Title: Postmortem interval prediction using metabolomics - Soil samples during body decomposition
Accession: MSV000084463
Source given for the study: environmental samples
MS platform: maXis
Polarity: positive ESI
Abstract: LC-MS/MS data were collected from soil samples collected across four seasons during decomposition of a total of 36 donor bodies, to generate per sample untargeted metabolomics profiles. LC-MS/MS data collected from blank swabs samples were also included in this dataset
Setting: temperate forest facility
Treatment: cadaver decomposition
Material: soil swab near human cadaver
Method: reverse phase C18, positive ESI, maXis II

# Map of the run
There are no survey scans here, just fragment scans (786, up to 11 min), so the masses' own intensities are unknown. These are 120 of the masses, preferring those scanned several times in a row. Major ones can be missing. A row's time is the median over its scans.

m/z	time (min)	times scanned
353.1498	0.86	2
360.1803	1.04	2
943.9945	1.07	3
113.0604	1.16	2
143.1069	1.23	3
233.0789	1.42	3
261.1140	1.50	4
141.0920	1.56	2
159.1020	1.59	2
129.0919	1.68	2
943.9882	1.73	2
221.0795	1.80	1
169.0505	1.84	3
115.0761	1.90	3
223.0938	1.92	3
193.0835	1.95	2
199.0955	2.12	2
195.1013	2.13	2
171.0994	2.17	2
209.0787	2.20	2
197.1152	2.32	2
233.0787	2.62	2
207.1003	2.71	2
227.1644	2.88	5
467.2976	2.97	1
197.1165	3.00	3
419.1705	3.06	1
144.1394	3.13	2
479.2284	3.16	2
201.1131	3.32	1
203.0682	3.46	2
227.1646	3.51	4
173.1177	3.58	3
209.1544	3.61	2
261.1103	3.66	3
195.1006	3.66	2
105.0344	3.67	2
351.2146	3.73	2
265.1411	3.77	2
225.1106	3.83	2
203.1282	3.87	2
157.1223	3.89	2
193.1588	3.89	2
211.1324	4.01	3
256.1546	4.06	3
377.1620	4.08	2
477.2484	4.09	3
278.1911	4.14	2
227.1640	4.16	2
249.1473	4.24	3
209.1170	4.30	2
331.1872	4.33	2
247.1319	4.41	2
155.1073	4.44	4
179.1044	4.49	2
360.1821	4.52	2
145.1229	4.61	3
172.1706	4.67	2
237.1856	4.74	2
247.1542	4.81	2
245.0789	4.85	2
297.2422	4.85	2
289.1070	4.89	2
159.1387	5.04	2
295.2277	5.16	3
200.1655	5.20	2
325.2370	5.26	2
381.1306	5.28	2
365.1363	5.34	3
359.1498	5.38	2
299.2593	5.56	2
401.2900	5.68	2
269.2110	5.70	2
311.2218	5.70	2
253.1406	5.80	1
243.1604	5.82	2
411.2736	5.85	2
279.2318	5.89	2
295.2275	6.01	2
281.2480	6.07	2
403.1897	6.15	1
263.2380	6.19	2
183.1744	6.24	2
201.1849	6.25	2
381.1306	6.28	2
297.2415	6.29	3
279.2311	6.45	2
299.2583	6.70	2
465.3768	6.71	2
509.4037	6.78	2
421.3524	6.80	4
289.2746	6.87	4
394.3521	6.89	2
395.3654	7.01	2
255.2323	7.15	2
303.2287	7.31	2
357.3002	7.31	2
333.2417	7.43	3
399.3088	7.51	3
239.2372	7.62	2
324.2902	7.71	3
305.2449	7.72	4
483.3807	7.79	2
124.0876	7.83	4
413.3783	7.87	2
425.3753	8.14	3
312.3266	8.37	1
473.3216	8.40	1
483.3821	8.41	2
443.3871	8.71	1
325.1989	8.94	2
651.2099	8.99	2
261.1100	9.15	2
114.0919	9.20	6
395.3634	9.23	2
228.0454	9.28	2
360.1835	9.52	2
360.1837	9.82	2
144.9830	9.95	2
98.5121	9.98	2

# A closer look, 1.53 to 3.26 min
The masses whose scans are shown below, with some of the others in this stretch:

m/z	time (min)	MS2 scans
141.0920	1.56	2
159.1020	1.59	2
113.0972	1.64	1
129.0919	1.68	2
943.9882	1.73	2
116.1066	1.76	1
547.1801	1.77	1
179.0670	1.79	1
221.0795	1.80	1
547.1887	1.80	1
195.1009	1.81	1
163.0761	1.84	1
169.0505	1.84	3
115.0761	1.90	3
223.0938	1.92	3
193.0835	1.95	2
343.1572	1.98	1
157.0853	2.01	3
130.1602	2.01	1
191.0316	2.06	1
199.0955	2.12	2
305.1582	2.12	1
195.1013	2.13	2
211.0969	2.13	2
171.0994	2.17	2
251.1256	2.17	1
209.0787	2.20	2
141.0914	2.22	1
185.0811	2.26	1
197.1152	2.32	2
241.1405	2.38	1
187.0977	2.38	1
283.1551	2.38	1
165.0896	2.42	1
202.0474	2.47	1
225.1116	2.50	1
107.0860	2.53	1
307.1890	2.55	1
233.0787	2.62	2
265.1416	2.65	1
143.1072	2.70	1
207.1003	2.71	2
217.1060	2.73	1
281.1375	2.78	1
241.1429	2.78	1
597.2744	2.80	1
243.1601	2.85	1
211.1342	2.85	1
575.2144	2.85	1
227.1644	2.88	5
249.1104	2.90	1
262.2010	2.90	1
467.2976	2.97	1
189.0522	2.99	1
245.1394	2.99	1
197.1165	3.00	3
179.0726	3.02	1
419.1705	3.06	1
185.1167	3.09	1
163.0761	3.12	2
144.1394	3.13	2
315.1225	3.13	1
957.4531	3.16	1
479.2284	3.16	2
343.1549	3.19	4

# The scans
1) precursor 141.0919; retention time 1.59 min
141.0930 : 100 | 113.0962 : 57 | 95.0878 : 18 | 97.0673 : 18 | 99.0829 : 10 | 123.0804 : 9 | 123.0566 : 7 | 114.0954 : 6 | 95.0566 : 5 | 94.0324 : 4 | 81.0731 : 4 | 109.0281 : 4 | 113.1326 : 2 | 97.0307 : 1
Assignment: Neutral losses: C2H2O to 99.0829, CH2O2 to 95.0878.

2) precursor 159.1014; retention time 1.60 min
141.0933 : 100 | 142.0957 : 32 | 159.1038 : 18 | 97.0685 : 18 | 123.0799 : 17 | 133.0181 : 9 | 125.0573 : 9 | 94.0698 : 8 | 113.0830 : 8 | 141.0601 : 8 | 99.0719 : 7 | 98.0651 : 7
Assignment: Tentative composition C8H15O3+. A better scan would help confirm this.

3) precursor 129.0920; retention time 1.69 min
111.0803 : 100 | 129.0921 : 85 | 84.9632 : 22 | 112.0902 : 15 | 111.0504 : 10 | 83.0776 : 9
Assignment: C7H13O2+; most likely C7H12O2 as [M+H]+. No structure assigned. A better scan would help confirm this. (p = 0.79).
Peaks: 111.0803: C7H11O+ (loss of H2O) | 129.0921: precursor
Possible structures for C7H12O2 [M+H]+ (probability): CC1CCC(=O)OC1C: 9% | 5-propyloxolan-2-one, CCCC1CCC(=O)O1: 3% | not listed: 88%

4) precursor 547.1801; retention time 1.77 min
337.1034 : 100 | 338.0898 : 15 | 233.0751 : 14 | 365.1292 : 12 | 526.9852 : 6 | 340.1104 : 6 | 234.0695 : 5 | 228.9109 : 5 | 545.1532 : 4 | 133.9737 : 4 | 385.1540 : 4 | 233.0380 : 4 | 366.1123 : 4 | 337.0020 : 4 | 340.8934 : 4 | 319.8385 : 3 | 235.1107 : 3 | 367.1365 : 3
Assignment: Tentative composition C27H31O12+. (p = 0.55).
Peaks: 337.1034: C20H17O5+
Possible structures for C27H30O12 [M+H]+ (probability): COc1cc(C2Oc3c(OC)cc(C=CC(=O)OC4CC(O)(C(=O)O)CC(O)C4O)cc3C2CO)ccc1O: 21% | COc1cc(C2Oc3c(OC)cc(C=CC(=O)OC4C(O)CC(O)(C(=O)O)CC4O)cc3C2CO)ccc1O: 5% | not listed: 74%

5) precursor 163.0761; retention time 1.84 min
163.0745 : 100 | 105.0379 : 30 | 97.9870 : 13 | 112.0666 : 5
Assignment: The ion is C10H11O2+. A better scan would help confirm this.

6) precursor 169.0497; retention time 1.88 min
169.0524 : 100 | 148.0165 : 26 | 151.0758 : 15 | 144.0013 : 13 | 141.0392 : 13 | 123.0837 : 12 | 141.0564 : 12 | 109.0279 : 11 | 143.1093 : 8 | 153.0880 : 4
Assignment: Neutral losses: CO to 141.0564, C2H4O2 to 109.0279.

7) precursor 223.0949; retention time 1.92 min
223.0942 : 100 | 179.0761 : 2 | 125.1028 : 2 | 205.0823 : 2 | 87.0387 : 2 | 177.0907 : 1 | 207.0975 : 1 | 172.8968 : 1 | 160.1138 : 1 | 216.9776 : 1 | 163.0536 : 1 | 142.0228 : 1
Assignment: Tentative composition C10H16NaO4+. A better scan would help confirm this.

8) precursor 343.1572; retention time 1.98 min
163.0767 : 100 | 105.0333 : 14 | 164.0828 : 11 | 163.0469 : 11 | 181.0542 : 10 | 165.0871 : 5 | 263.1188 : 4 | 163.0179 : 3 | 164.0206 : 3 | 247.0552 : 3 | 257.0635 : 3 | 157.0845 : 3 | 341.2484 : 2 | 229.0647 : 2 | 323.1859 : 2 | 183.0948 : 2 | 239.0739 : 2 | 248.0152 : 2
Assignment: [M+H]+ of C20H22O5; best candidate, uncertain: Di(propylene glycol) dibenzoate, CC(COCC(C)OC(=O)c1ccccc1)OC(=O)c1ccccc1. (p = 0.55). Likely class: Benzene and substituted derivatives. A better scan would help confirm this.
Peaks: 105.0333: C7H5O+ | 163.0767: C10H11O2+ (loss of C10H12O3)
Possible structures for C20H22O5 [M+H]+ (probability): Di(propylene glycol) dibenzoate, CC(COCC(C)OC(=O)c1ccccc1)OC(=O)c1ccccc1: 55% | 2-(2-benzoyloxypropoxy)propyl benzoate, CC(COC(=O)c1ccccc1)OCC(C)OC(=O)c1ccccc1: 10% | 3-(3-benzoyloxypropoxy)propyl benzoate, O=C(OCCCOCCCOC(=O)c1ccccc1)c1ccccc1: 9% | 2-(1-benzoyloxypropan-2-yloxy)propyl benzoate, CC(COC(=O)c1ccccc1)OC(C)COC(=O)c1ccccc1: 8% | not listed: 18%

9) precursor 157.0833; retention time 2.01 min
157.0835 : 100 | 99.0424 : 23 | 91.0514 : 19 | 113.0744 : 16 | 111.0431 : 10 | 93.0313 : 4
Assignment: Tentative composition C6H14NaO3+. (p = 0.51).
Peaks: 111.0431: C4H8NaO2+ (loss of C2H6O) | 157.0835: precursor

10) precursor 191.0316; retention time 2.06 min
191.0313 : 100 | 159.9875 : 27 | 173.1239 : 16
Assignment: Tentative composition C8H8NaO4+. Another ion of the same compound would help confirm this.

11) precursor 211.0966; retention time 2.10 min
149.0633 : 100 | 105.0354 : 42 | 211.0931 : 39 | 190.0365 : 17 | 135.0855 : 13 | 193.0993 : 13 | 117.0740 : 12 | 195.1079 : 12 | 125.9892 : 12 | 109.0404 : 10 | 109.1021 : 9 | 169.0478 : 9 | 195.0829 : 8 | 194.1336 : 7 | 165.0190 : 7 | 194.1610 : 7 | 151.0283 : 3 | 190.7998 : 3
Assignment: Tentative composition C11H15O4+. Much of the strong signal is not assigned to this ion.

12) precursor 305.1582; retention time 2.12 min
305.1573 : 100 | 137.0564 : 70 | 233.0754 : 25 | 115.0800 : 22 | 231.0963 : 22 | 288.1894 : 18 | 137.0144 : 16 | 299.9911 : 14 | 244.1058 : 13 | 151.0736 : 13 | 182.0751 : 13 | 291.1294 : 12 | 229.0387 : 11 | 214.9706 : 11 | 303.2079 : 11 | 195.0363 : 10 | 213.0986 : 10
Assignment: Tentative composition C12H26NaO7+. Another ion of the same compound would help confirm this.

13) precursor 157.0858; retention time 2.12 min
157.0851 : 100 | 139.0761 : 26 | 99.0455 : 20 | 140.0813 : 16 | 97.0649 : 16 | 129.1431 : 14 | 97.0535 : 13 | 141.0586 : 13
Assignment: Tentative composition C8H13O3+. (p = 0.84).
Peaks: 97.0649: C6H9O+ (loss of C2H4O2) | 99.0455: C5H7O2+ (loss of C3H6O) | 139.0761: C8H11O2+ (loss of H2O) | 157.0851: precursor

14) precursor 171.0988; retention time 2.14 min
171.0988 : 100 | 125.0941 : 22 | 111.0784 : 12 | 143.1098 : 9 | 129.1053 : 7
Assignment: C7H16NaO3+; most likely C7H16O3 as [M+Na]+. No structure assigned. (p = 0.79).
Peaks: 111.0784: C5H12NaO+ (loss of C2H4O2) | 125.0941: C6H14NaO+ (loss of CH2O2) | 171.0988: precursor
Possible structures for C7H16O3 [M+Na]+ (probability): 1-ethoxy-2-(2-methoxyethoxy)ethane, CCOCCOCCOC: 37% | 3-butoxypropane-1,2-diol, CCCCOCC(O)CO: 5% | heptane-1,1,2-triol, CCCCCC(O)C(O)O: 5% | not listed: 53%

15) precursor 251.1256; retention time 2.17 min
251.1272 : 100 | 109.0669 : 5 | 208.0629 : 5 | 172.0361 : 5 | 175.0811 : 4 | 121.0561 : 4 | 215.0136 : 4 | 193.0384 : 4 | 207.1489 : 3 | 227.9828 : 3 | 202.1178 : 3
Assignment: Tentative composition C12H20NaO4+. Another ion of the same compound would help confirm this.

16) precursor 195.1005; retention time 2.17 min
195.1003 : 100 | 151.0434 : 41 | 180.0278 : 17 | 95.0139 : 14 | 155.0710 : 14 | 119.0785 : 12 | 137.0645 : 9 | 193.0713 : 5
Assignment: Tentative composition C11H15O3+. A better scan would help confirm this.

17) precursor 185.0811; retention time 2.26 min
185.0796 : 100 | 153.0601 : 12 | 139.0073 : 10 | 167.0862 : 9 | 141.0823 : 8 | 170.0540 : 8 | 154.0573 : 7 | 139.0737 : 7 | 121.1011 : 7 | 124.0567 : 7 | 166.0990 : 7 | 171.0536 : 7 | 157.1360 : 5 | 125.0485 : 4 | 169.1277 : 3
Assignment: The ion is C9H13O4+. A better scan would help confirm this.

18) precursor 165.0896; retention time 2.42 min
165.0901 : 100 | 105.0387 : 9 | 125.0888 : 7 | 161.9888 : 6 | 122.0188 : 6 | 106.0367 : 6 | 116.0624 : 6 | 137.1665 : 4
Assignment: Tentative composition C8H14NaO2+. Another ion of the same compound would help confirm this.

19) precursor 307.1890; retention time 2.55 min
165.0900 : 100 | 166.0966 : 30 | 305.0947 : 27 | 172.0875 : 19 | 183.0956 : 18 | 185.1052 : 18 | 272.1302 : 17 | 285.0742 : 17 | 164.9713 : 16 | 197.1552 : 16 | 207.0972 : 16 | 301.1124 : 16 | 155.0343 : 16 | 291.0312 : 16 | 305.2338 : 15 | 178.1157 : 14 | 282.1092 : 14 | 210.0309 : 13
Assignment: Tentative composition C16H28NaO4+. Another ion of the same compound would help confirm this.

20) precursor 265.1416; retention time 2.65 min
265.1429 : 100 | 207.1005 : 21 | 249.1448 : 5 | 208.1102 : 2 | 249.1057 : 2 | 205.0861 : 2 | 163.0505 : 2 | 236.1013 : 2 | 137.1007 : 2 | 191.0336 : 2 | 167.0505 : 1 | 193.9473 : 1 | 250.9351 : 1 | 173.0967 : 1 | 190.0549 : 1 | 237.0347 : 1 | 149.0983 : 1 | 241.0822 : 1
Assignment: Tentative composition C15H21O4+. A better scan would help confirm this. (p = 0.80).
Peaks: 167.0505: C12H7O+ | 173.0967: C12H13O+ (loss of C3H8O3) | 205.0861: C12H13O3+ (loss of C3H8O) | 207.1005: C12H15O3+ (loss of C3H6O) | 265.1429: precursor

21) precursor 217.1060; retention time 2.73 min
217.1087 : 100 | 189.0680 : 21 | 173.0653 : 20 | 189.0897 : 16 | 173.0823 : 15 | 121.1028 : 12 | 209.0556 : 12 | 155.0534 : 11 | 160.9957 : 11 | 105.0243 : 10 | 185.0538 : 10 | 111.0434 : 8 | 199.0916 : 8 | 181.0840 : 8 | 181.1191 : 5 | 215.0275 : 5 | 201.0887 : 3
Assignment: Neutral losses: 2 H2O to 181.0840.

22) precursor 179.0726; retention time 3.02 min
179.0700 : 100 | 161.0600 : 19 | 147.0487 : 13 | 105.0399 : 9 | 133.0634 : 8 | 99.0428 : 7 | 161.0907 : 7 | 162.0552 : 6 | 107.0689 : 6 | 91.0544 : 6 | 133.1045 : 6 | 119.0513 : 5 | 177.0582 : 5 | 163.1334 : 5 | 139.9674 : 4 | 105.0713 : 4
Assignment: Neutral losses: C2H4O2 to 119.0513, C2H2O3 to 105.0713. By mass alone: 107.0689 C4H11O3+.

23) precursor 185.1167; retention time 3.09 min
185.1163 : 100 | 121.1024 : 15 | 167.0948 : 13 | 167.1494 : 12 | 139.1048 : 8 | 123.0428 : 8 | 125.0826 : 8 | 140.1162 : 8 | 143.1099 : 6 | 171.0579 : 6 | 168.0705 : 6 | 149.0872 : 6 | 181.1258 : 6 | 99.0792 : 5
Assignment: Tentative composition C10H17O3+. A better scan would help confirm this.

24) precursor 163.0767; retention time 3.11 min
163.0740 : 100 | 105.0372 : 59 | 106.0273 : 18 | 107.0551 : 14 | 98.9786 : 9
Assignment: The ion is C10H11O2+. A better scan would help confirm this.

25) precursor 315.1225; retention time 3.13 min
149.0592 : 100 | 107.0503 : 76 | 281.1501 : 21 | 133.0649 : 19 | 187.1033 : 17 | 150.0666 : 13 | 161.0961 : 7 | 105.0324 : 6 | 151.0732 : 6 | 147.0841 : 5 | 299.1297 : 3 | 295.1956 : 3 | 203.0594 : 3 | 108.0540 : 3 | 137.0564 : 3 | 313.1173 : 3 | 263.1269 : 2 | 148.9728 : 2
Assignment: Likely Diethylene glycol dibenzoate, O=C(OCCOCCOC(=O)c1ccccc1)c1ccccc1 (C18H18O5, [M+H]+). (p = 0.85). Likely class: Benzene and substituted derivatives.
Peaks: 105.0324: C7H5O+ benzoyl | 107.0503: C7H7O+ | 133.0649: C9H9O+ (loss of C9H10O4) | 149.0592: C9H9O2+ (loss of C9H10O3) | 161.0961: C11H13O+ (loss of C7H6O4)
Possible structures for C18H18O5 [M+H]+ (probability): Diethylene glycol dibenzoate, O=C(OCCOCCOC(=O)c1ccccc1)c1ccccc1: 85% | not listed: 15%

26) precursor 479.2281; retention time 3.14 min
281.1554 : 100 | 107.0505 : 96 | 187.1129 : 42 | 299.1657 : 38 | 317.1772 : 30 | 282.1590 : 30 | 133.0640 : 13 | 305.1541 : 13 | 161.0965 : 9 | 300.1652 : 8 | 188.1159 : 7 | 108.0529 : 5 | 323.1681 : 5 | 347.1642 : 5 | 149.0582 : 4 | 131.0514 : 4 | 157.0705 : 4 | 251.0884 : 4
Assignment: [M+H]+ of C25H34O9; a weak lead is OCC1OC(OC(CCc2ccc(O)cc2)CC(O)CCc2ccc(O)cc2)C(O)C(O)C1O or something close to it. (p = 0.51). Likely class: Diarylheptanoids.
Peaks: 107.0505: C7H7O+ | 133.0640: C9H9O+ | 149.0582: C9H9O2+ | 161.0965: C11H13O+ | 187.1129: C13H15O+ | 281.1554: C19H21O2+ (loss of C6H14O7) | 299.1657: C19H23O3+ (loss of C6H12O6) | 317.1772: C19H25O4+ (loss of C6H10O5) | 323.1681: C14H27O8+ (loss of C11H8O) | 347.1642: C23H23O3+
Possible structures for C25H34O9 [M+H]+ (probability): OCC1OC(OC(CCc2ccc(O)cc2)CC(O)CCc2ccc(O)cc2)C(O)C(O)C1O: 32% | OCC1OC(OC(CCc2ccc(O)cc2)C(O)CCCc2ccc(O)cc2)C(O)C(O)C1O: 4% | not listed: 64%

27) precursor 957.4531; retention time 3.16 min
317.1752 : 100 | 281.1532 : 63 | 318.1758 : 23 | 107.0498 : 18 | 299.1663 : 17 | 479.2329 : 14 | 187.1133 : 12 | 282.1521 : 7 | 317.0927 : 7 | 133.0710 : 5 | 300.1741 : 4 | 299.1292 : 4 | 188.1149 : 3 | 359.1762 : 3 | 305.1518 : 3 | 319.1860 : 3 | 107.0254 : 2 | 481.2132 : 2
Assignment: The ion is C50H69O18+. (p = 0.94).
Peaks: 107.0498: C7H7O+ | 187.1133: C13H15O+ | 281.1532: C19H21O2+ | 299.1663: C19H23O3+ | 317.0927: C24H13O+ | 317.1752: C19H25O4+

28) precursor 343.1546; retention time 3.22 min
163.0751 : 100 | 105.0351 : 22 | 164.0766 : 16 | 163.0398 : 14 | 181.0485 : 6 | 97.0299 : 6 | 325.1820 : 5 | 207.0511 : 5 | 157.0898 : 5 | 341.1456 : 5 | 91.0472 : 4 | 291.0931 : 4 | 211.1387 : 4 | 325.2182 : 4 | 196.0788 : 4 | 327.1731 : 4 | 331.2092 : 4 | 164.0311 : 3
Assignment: [M+H]+ of C20H22O5; probably Di(propylene glycol) dibenzoate, CC(COCC(C)OC(=O)c1ccccc1)OC(=O)c1ccccc1 or a near isomer. A better scan would help confirm this. (p = 0.70).
Peaks: 97.0299: C5H5O2+ | 105.0351: C7H5O+ | 163.0398: C9H7O3+ (loss of C11H16O2) | 163.0751: C10H11O2+ (loss of C10H12O3) | 181.0485: C9H9O4+ (loss of C11H14O)
Possible structures for C20H22O5 [M+H]+ (probability): Di(propylene glycol) dibenzoate, CC(COCC(C)OC(=O)c1ccccc1)OC(=O)c1ccccc1: 47% | 3-(3-benzoyloxypropoxy)propyl benzoate, O=C(OCCCOCCCOC(=O)c1ccccc1)c1ccccc1: 7% | 2-(2-benzoyloxypropoxy)propyl benzoate, CC(COC(=O)c1ccccc1)OCC(C)OC(=O)c1ccccc1: 7% | not listed: 39%

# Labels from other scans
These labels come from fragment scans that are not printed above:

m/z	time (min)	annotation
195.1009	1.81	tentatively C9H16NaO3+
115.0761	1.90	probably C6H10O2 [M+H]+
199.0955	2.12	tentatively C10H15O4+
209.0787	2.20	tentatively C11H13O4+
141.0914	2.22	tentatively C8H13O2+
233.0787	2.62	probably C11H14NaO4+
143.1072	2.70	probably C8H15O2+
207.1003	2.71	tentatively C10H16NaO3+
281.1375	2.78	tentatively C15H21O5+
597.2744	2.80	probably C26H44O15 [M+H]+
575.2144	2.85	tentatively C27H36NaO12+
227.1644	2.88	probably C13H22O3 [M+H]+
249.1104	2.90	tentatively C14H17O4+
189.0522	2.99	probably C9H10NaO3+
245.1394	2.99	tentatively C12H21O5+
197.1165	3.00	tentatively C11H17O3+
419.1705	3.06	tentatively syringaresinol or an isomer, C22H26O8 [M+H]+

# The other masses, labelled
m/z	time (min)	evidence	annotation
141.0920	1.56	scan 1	not assigned
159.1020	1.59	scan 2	tentatively C8H15O3+
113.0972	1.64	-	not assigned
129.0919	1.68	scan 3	probably C7H12O2 [M+H]+
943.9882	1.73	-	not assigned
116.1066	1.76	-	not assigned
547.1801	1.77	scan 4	tentatively C27H31O12+
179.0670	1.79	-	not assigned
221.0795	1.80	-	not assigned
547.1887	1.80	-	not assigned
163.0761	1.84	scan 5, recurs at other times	probably C10H11O2+ (perhaps background, or a peak's tail)
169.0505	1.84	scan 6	not assigned
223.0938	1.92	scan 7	tentatively C10H16NaO4+
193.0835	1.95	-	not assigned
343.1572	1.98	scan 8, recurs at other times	tentatively Di(propylene glycol) dibenzoate, C20H22O5 [M+H]+, usually a lab contaminant (perhaps background, or a peak's tail)
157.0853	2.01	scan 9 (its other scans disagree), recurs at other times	tentatively C6H14NaO3+ (perhaps background, or a peak's tail)
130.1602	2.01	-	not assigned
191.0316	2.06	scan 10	tentatively C8H8NaO4+
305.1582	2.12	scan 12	tentatively C12H26NaO7+
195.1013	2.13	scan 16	tentatively C11H15O3+
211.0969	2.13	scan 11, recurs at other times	tentatively C11H15O4+ (the spectrum may be mixed) (perhaps background, or a peak's tail)
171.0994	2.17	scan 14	probably C7H16O3 [M+Na]+
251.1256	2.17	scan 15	tentatively C12H20NaO4+
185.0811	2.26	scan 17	probably C9H13O4+
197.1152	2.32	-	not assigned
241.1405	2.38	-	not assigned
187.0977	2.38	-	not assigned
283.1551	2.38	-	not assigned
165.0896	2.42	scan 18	tentatively C8H14NaO2+
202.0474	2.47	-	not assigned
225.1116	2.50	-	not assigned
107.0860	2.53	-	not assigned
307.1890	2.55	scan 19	tentatively C16H28NaO4+
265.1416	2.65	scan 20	tentatively C15H21O4+
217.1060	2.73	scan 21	not assigned
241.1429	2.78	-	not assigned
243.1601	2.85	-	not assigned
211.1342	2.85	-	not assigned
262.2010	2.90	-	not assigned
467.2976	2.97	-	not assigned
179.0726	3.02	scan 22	not assigned
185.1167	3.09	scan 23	tentatively C10H17O3+
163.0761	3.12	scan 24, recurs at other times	probably C10H11O2+ (perhaps background, or a peak's tail)
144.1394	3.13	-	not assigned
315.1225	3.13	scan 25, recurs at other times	likely Diethylene glycol dibenzoate, C18H18O5 [M+H]+, usually a lab contaminant (perhaps background, or a peak's tail)
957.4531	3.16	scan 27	C50H69O18+
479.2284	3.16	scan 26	tentatively OCC1OC(OC(CCc2ccc(O)cc2)CC(O)CCc2ccc(O)cc2)C(O)C(O)C1O or an isomer, C25H34O9 [M+H]+
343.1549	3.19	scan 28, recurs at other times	likely Di(propylene glycol) dibenzoate or an isomer, C20H22O5 [M+H]+, usually a lab contaminant (perhaps background, or a peak's tail)